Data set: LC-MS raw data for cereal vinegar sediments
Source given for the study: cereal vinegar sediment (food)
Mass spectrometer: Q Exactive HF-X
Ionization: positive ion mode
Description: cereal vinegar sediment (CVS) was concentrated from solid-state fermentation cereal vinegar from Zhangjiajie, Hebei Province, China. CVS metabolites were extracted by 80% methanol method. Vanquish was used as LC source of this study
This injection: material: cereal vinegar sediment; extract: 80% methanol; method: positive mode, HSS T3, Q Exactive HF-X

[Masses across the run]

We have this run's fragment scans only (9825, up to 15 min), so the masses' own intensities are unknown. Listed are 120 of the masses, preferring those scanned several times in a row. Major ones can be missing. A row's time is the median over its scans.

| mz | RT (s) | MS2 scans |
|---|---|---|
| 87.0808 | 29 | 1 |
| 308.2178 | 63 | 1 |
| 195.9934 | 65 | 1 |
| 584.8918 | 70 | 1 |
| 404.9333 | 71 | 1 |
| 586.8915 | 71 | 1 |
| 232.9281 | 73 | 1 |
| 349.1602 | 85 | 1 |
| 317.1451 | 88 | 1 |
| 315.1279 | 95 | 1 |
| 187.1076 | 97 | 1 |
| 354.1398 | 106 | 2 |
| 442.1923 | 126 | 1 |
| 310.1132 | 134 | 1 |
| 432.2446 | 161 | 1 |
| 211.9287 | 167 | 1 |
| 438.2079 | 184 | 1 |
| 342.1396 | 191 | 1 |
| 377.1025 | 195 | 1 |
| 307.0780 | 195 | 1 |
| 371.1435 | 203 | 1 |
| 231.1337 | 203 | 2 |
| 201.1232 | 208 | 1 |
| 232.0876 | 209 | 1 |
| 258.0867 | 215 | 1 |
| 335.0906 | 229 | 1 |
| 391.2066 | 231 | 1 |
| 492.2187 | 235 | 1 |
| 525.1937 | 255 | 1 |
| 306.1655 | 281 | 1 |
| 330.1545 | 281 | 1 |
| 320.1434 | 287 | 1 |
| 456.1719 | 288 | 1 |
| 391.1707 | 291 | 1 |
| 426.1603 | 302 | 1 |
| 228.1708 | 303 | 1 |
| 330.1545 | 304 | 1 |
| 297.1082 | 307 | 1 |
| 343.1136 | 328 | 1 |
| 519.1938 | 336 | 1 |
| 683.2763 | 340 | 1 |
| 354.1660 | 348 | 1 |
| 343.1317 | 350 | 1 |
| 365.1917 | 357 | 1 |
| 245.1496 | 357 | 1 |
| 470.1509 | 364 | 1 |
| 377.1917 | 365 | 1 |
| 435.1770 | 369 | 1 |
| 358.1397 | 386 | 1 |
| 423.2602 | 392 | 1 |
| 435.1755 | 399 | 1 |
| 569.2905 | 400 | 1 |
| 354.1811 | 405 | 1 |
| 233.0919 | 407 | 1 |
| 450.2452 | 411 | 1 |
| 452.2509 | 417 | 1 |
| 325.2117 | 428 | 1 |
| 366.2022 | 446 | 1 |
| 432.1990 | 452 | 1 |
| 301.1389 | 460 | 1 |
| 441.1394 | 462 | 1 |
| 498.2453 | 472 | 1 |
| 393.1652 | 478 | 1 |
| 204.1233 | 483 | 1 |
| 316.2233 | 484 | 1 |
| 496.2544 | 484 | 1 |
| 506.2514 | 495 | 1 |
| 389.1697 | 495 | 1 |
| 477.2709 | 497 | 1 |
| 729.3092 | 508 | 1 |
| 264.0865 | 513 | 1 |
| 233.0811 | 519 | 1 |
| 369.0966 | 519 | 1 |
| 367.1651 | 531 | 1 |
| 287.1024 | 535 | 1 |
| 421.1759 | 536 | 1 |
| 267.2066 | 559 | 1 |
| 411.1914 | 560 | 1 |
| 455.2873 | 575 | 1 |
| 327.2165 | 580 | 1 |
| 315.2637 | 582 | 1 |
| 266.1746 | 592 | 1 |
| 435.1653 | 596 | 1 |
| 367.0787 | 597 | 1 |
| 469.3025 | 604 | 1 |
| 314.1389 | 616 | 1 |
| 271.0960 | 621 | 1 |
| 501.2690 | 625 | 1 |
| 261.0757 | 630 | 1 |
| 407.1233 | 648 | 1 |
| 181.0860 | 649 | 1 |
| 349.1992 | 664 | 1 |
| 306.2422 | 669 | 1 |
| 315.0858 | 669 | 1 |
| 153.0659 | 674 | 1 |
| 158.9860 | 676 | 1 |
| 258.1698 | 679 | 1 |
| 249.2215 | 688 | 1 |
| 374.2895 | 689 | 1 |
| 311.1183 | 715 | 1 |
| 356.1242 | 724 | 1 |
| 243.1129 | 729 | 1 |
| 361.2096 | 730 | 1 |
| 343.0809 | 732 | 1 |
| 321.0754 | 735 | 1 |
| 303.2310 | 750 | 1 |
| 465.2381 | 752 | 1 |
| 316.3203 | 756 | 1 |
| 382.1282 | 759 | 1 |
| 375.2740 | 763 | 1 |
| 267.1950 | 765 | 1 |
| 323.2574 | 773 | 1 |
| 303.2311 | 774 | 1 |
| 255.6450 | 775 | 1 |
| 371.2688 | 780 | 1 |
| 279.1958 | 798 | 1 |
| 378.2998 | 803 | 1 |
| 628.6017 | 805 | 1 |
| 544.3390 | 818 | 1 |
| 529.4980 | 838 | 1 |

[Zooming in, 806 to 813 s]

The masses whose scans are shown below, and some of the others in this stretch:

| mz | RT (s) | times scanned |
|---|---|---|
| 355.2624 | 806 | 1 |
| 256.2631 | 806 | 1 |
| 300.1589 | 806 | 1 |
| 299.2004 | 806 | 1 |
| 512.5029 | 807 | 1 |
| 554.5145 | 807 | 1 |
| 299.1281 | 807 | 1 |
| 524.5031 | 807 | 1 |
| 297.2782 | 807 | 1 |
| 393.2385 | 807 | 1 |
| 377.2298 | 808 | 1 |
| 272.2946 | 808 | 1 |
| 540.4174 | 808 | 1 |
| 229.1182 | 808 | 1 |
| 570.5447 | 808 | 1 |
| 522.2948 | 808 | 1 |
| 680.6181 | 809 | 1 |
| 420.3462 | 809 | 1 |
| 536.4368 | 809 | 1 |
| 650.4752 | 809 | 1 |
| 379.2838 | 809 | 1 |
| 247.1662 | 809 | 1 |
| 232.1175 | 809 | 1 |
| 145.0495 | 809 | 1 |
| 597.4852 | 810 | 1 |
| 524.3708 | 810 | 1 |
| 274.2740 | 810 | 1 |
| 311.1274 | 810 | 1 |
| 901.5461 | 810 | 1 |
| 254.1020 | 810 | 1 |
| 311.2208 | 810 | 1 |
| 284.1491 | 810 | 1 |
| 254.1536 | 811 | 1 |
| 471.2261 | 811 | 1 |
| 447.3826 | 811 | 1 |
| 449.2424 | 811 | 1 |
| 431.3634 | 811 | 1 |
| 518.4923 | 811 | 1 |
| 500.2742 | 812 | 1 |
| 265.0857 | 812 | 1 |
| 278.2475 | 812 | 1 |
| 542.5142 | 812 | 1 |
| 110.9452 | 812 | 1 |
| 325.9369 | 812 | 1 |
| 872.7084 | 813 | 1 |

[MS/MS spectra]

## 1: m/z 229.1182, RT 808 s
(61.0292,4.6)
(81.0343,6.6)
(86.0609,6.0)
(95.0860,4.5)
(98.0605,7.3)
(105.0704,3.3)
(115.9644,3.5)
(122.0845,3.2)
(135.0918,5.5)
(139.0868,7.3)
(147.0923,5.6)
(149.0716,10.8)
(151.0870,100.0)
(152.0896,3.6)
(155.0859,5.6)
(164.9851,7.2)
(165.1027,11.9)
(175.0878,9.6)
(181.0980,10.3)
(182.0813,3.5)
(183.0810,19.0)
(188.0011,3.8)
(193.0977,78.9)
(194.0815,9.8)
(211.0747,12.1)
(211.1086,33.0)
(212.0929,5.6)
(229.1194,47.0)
C10H17N2O4+; most likely C10H16N2O4 as [M+H]+. No structure assigned. Confidence 0.99. Class: Diazines.
Peak assignments: m/z 61.0292 C2H5O2+; m/z 81.0343 C5H5O+; m/z 86.0609 C4H8NO+; m/z 95.0860 C7H11+; m/z 98.0605 C5H8NO+; m/z 135.0918 C8H11N2+ loss of C2H6O4; m/z 139.0868 C7H11N2O+ loss of C3H6O3; m/z 147.0923 C9H11N2+; m/z 149.0716 C8H9N2O+; m/z 151.0870 C8H11N2O+ loss of C2H6O3; m/z 165.1027 C9H13N2O+ loss of CH2O2 + H2O; m/z 175.0878 C10H11N2O+ loss of 3 H2O; m/z 181.0980 C9H13N2O2+ loss of CH4O2; m/z 193.0977 C10H13N2O2+ loss of 2 H2O; m/z 194.0815 C10H12NO3+ loss of H2O + NH3; m/z 211.1086 C10H15N2O3+ loss of H2O; m/z 212.0929 C10H14NO4+ loss of NH3; m/z 229.1194 precursor

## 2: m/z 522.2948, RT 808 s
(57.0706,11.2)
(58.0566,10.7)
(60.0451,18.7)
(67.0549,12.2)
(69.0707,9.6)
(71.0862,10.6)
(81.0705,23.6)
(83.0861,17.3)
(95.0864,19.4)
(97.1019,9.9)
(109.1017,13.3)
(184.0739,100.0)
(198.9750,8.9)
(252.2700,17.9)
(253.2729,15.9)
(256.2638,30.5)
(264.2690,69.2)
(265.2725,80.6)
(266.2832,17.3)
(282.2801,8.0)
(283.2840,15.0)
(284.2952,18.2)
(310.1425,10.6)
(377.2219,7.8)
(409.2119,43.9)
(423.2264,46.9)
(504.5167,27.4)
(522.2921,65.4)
Small ions: 109.1017 C8H13+, 97.1019 C7H13+, 95.0864 C7H11+, 83.0861 C6H11+, 81.0705 C6H9+, 71.0862 C5H11+, 69.0707 C5H9+, 67.0549 C5H7+, 60.0451 C2H6NO+, 57.0706 C4H9+. No confident formula. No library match.

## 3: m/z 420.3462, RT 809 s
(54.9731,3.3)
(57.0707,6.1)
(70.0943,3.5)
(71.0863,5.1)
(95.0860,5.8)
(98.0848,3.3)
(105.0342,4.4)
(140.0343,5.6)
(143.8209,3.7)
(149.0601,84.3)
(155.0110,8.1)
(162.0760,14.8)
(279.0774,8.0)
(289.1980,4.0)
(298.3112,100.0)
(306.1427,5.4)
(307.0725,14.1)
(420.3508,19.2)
Ion formula probably C26H46NO3+. Confidence 0.60.
Peak assignments: m/z 57.0707 C4H9+; m/z 71.0863 C5H11+; m/z 95.0860 C7H11+; m/z 105.0342 C7H5O+; m/z 140.0343 C6H6NO3+; m/z 149.0601 C9H9O2+; m/z 298.3112 C19H40NO+; m/z 420.3508 precursor

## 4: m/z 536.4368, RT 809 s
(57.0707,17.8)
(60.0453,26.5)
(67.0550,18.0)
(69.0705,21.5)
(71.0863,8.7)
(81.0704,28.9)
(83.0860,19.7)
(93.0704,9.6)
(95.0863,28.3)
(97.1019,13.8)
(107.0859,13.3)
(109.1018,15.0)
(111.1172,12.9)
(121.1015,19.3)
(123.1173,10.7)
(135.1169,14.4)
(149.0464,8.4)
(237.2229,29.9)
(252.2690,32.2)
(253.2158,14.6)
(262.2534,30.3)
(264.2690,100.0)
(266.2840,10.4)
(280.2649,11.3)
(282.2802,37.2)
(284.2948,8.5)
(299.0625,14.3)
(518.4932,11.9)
Small ions: 149.0464 C6H5N4O+, 135.1169 C10H15+, 123.1173 C9H15+, 121.1015 C9H13+, 111.1172 C8H15+, 109.1018 C8H13+, 107.0859 C8H11+, 97.1019 C7H13+, 95.0863 C7H11+, 93.0704 C7H9+, 83.0860 C6H11+, 81.0704 C6H9+, 71.0863 C5H11+, 69.0705 C5H9+, 67.0550 C5H7+, 60.0453 C2H6NO+, 57.0707 C4H9+. No confident formula. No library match.

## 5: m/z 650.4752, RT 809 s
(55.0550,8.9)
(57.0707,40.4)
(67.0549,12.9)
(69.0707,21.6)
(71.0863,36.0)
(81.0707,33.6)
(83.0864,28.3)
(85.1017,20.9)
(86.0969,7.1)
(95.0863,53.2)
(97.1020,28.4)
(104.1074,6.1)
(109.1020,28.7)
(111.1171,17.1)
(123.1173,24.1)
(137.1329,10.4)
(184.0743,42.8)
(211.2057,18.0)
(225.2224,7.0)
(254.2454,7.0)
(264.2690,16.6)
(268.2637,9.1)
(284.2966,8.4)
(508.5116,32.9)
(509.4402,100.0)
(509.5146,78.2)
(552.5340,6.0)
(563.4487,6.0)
Composition C34H69NO8P+; not identified further. Confidence 1.00. Class: Glycerophospholipids.
Peak assignments: m/z 55.0550 C4H7+; m/z 57.0707 C4H9+; m/z 67.0549 C5H7+; m/z 69.0707 C5H9+; m/z 71.0863 C5H11+; m/z 81.0707 C6H9+; m/z 83.0864 C6H11+; m/z 85.1017 C6H13+; m/z 86.0969 C5H12N+; m/z 95.0863 C7H11+; m/z 97.1020 C7H13+; m/z 104.1074 C5H14NO+; m/z 109.1020 C8H13+; m/z 111.1171 C8H15+; m/z 123.1173 C9H15+; m/z 137.1329 C10H17+; m/z 184.0743 C5H15NO4P+; m/z 211.2057 C14H27O+; m/z 225.2224 C15H29O+; m/z 264.2690 C18H34N+; m/z 268.2637 C17H34NO+; m/z 284.2966 C18H38NO+; m/z 508.5116 C33H66NO2+

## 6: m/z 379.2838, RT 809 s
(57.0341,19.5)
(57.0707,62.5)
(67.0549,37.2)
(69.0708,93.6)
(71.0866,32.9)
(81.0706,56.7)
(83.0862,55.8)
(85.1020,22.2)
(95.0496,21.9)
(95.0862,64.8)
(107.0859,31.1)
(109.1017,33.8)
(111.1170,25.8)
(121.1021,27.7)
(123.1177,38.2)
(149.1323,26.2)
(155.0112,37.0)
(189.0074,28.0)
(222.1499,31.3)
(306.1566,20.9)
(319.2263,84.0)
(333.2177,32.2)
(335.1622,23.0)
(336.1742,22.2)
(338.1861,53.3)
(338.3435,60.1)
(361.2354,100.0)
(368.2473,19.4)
Ion formula probably C23H39O4+. Confidence 0.78.
Peak assignments: m/z 57.0341 C3H5O+; m/z 57.0707 C4H9+; m/z 67.0549 C5H7+; m/z 69.0708 C5H9+; m/z 71.0866 C5H11+; m/z 81.0706 C6H9+; m/z 83.0862 C6H11+; m/z 85.1020 C6H13+; m/z 95.0496 C6H7O+; m/z 95.0862 C7H11+; m/z 107.0859 C8H11+; m/z 109.1017 C8H13+; m/z 111.1170 C8H15+; m/z 121.1021 C9H13+; m/z 123.1177 C9H15+; m/z 149.1323 C11H17+

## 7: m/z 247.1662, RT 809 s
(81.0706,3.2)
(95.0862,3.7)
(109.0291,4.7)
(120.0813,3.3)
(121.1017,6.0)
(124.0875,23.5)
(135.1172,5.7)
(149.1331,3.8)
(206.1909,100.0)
Ion formula probably C12H19N6+. This spectrum alone may not be enough to confirm it. Much of the strong signal is not assigned to this ion.

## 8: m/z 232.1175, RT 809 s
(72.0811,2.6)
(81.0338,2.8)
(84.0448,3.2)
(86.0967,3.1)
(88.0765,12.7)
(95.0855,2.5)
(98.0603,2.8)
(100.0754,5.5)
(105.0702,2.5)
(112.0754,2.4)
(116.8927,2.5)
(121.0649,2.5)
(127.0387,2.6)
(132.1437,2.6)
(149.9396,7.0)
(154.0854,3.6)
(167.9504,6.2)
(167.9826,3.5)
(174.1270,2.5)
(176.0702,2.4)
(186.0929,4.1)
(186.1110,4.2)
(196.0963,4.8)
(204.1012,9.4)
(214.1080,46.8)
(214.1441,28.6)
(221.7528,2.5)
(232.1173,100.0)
Precursor loses H2O to 214.1080, 2 H2O to 196.0963, C5H8O4 to 100.0754. Small ions: 105.0702 C8H9+, 98.0603 C5H8NO+, 95.0855 C7H11+, 88.0765 C4H10NO+, 86.0967 C5H12N+, 84.0448 C4H6NO+, 81.0338 C5H5O+, 72.0811 C4H10N+. No confident formula. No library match.

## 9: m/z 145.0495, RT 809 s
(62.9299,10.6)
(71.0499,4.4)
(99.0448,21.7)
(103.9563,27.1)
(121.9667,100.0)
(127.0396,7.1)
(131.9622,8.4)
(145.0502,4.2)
Composition C6H9O4+; not identified further. Much of the strong signal is not assigned to this ion.

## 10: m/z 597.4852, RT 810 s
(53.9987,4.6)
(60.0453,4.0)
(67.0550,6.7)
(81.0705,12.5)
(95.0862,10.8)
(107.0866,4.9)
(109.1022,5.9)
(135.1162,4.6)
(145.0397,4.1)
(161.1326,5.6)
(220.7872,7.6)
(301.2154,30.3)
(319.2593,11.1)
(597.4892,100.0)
C37H66NaO4+; most likely C37H66O4 as [M+Na]+. No structure assigned. Confidence 0.81. Class: Fatty Acyls.
Peak assignments: m/z 67.0550 C5H7+; m/z 81.0705 C6H9+; m/z 95.0862 C7H11+; m/z 107.0866 C8H11+; m/z 109.1022 C8H13+; m/z 161.1326 C12H17+; m/z 301.2154 C18H30NaO2+; m/z 597.4892 precursor
Candidates for C37H66O4 [M+Na]+, with the chance of each: 0.14 CCC=CCC=CCC=CCCCCCCCC(=O)OC(CCCCCCCCCC)CCCCCCCC(=O)O; 0.06 8-[(Z)-nonadec-9-enoyl]oxyoctadeca-9,12-dienoic acid, CCCCCC=CCC=CC(CCCCCCC(=O)O)OC(=O)CCCCCCCC=CCCCCCCCCC; 0.80 something else

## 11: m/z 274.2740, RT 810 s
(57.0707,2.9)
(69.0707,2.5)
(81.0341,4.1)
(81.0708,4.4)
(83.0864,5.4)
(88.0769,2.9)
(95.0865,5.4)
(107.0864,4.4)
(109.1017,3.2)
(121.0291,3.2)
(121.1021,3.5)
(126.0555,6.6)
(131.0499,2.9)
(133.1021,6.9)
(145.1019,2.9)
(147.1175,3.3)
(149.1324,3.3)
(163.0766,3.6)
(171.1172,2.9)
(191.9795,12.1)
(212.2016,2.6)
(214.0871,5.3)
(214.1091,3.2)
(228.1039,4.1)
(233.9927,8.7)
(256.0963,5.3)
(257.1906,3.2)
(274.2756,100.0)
Ion formula probably C16H36NO2+. This spectrum alone may not be enough to confirm it.

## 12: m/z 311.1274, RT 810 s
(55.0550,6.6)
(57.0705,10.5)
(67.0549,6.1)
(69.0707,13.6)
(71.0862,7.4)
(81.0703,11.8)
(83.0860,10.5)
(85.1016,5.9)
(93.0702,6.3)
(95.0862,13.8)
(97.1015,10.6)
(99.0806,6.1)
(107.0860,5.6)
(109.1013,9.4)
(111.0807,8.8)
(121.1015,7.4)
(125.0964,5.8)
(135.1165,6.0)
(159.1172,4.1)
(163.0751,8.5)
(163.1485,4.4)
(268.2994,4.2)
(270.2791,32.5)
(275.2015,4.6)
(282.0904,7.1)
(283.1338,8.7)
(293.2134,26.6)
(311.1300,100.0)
Precursor loses CO to 283.1338. Small ions: 159.1172 C12H15+, 125.0964 C8H13O+, 121.1015 C9H13+, 111.0807 C7H11O+, 109.1013 C8H13+, 107.0860 C8H11+, 99.0806 C6H11O+, 97.1015 C7H13+, 95.0862 C7H11+, 93.0702 C7H9+, 85.1016 C6H13+, 83.0860 C6H11+, 81.0703 C6H9+, 71.0862 C5H11+, 69.0707 C5H9+, 67.0549 C5H7+, 57.0705 C4H9+, 55.0550 C4H7+. No confident formula. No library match.

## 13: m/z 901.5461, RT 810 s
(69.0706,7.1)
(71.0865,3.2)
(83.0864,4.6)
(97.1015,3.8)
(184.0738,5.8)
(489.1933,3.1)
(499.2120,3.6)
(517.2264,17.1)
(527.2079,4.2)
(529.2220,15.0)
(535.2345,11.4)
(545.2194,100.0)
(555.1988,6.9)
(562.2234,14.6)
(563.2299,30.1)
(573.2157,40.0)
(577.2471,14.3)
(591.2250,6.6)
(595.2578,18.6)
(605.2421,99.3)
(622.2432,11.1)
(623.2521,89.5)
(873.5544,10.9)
Ion formula probably C55H73N4O7+. Confidence 0.64.
Peak assignments: m/z 69.0706 C5H9+; m/z 83.0864 C6H11+; m/z 527.2079 C32H31O7+; m/z 529.2220 C30H31N3O6+•; m/z 545.2194 C33H29N4O4+; m/z 563.2299 C33H31N4O5+; m/z 573.2157 C34H29N4O5+; m/z 577.2471 C34H33N4O5+; m/z 591.2250 C34H31N4O6+; m/z 595.2578 C34H35N4O6+; m/z 605.2421 C35H33N4O6+; m/z 622.2432 C35H34N4O7+•; m/z 623.2521 C35H35N4O7+; m/z 873.5544 C54H73N4O6+ loss of CO
Candidates for C55H72N4O7 [M+H]+, with the chance of each: 0.43 C=Cc1c(C)c2cc3nc(c4c5[nH]c(cc6nc(cc1[nH]2)C(C=O)=C6CC)c(C)c5C(=O)C4(O)C(=O)OC)C(CCC(=O)OCC=C(C)CCCC(C)CCCC(C)CCCC(C)C)C3C; 0.57 something else

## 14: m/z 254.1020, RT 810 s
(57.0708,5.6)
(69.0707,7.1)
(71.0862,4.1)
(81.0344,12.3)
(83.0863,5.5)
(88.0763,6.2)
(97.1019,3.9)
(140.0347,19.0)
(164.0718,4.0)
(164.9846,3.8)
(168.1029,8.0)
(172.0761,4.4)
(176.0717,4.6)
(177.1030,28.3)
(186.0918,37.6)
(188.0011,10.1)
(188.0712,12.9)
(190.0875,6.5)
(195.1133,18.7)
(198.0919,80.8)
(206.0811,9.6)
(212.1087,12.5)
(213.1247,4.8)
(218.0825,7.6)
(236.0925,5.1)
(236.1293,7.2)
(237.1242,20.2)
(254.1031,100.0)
Likely calcium adduct ion: CaC7H19N4O2Na+. Confidence 0.55.

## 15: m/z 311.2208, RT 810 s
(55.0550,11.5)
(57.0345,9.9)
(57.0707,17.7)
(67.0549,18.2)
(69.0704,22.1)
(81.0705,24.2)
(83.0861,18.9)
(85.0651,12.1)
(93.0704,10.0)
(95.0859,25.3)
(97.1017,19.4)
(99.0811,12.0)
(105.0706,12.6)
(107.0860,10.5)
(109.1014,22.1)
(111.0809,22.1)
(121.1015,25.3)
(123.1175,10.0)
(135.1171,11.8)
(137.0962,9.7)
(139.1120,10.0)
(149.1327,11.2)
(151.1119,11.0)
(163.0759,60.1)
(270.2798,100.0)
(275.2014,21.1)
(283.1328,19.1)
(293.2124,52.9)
Ion formula probably C18H31O4+. Confidence 0.52.
Peak assignments: m/z 55.0550 C4H7+; m/z 57.0345 C3H5O+; m/z 57.0707 C4H9+; m/z 67.0549 C5H7+; m/z 69.0704 C5H9+; m/z 81.0705 C6H9+; m/z 83.0861 C6H11+; m/z 85.0651 C5H9O+; m/z 93.0704 C7H9+; m/z 95.0859 C7H11+; m/z 97.1017 C7H13+; m/z 99.0811 C6H11O+; m/z 105.0706 C8H9+; m/z 107.0860 C8H11+; m/z 109.1014 C8H13+; m/z 111.0809 C7H11O+; m/z 121.1015 C9H13+; m/z 123.1175 C9H15+; m/z 135.1171 C10H15+; m/z 137.0962 C9H13O+; m/z 139.1120 C9H15O+; m/z 149.1327 C11H17+; m/z 151.1119 C10H15O+; m/z 163.0759 C10H11O2+; m/z 275.2014 C18H27O2+ loss of 2 H2O; m/z 293.2124 C18H29O3+ loss of H2O

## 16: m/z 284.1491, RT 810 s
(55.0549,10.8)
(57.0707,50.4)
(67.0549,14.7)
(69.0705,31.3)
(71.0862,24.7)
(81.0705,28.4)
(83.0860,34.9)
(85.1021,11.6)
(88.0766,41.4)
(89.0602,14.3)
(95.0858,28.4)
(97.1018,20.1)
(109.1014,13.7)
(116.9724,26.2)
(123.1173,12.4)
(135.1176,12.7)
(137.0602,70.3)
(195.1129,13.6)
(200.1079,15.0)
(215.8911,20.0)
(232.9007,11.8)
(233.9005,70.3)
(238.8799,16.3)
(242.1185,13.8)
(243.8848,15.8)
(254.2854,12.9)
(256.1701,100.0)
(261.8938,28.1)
Ion formula probably C14H22NO5+. Confidence 0.56.
Peak assignments: m/z 55.0549 C4H7+; m/z 57.0707 C4H9+; m/z 67.0549 C5H7+; m/z 69.0705 C5H9+; m/z 71.0862 C5H11+; m/z 81.0705 C6H9+; m/z 83.0860 C6H11+; m/z 85.1021 C6H13+; m/z 88.0766 C4H10NO+; m/z 89.0602 C4H9O2+; m/z 95.0858 C7H11+; m/z 97.1018 C7H13+; m/z 109.1014 C8H13+; m/z 123.1173 C9H15+; m/z 135.1176 C10H15+; m/z 137.0602 C8H9O2+; m/z 200.1079 C13H14NO+

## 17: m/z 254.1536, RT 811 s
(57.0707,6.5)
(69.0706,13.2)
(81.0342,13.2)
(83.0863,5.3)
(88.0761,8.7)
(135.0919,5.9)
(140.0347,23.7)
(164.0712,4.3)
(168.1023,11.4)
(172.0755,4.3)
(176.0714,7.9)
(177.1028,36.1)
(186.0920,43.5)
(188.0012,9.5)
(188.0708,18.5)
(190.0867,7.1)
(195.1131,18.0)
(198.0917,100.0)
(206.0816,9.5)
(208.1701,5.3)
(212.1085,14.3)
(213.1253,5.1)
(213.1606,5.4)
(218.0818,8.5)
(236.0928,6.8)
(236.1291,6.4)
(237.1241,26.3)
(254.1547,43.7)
C17H20NO+; most likely C17H19NO as [M+H]+. No structure assigned. Confidence 0.86.
Peak assignments: m/z 57.0707 C4H9+; m/z 69.0706 C5H9+; m/z 81.0342 C5H5O+; m/z 83.0863 C6H11+; m/z 88.0761 C4H10NO+; m/z 172.0755 C11H10NO+ loss of C6H10; m/z 186.0920 C12H12NO+ loss of C5H8; m/z 198.0917 C13H12NO+ loss of C4H8; m/z 212.1085 C14H14NO+ loss of C3H6; m/z 254.1547 precursor

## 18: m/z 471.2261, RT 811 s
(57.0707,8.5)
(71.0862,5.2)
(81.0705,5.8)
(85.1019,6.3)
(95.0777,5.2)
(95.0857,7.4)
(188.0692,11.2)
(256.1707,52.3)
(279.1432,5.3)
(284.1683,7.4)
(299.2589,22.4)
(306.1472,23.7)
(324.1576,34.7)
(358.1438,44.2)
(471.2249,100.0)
Small ions: 95.0857 C7H11+, 85.1019 C6H13+, 81.0705 C6H9+, 71.0862 C5H11+, 57.0707 C4H9+. No confident formula. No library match.

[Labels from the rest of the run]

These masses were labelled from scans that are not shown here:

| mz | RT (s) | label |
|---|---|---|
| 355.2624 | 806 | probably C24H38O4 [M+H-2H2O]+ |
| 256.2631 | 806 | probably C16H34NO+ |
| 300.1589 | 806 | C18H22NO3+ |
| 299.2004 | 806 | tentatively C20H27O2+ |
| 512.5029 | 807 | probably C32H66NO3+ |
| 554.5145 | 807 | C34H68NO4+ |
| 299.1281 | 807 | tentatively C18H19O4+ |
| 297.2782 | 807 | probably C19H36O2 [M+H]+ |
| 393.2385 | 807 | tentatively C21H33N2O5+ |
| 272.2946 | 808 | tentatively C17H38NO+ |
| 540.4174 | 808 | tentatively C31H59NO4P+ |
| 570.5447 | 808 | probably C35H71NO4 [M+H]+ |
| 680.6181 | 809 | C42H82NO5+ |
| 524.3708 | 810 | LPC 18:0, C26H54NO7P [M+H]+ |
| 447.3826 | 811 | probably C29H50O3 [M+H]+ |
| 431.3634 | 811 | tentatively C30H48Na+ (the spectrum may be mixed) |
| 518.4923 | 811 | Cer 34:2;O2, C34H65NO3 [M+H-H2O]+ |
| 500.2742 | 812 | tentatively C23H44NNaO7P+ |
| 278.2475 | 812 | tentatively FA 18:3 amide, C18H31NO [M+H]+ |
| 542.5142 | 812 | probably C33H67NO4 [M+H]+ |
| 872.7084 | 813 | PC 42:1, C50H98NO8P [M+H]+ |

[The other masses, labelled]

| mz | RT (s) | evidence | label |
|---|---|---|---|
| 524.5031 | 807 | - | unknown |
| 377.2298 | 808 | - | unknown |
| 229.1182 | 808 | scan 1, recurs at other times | probably C10H16N2O4 [M+H]+ (perhaps background, or a peak's tail) |
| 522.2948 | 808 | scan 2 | unknown |
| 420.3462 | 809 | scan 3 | tentatively C26H46NO3+ |
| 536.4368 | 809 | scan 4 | unknown |
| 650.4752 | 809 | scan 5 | C34H69NO8P+ |
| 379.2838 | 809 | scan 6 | tentatively C23H39O4+ |
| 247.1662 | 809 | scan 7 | tentatively C12H19N6+ (the spectrum may be mixed) |
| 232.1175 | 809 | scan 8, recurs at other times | unknown (perhaps background, or a peak's tail) |
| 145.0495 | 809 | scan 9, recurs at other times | probably C6H9O4+ (the spectrum may be mixed) (perhaps background, or a peak's tail) |
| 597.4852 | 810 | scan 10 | probably C37H66O4 [M+Na]+ |
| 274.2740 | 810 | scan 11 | tentatively C16H36NO2+ |
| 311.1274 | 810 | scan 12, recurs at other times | unknown (perhaps background, or a peak's tail) |
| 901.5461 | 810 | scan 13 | tentatively C55H73N4O7+ |
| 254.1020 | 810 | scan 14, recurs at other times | probably a calcium adduct ion (perhaps background, or a peak's tail) |
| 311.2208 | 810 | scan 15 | tentatively C18H31O4+ |
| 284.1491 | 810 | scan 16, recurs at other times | tentatively C14H22NO5+ (perhaps background, or a peak's tail) |
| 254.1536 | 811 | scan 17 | probably C17H19NO [M+H]+ |
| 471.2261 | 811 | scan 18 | unknown |
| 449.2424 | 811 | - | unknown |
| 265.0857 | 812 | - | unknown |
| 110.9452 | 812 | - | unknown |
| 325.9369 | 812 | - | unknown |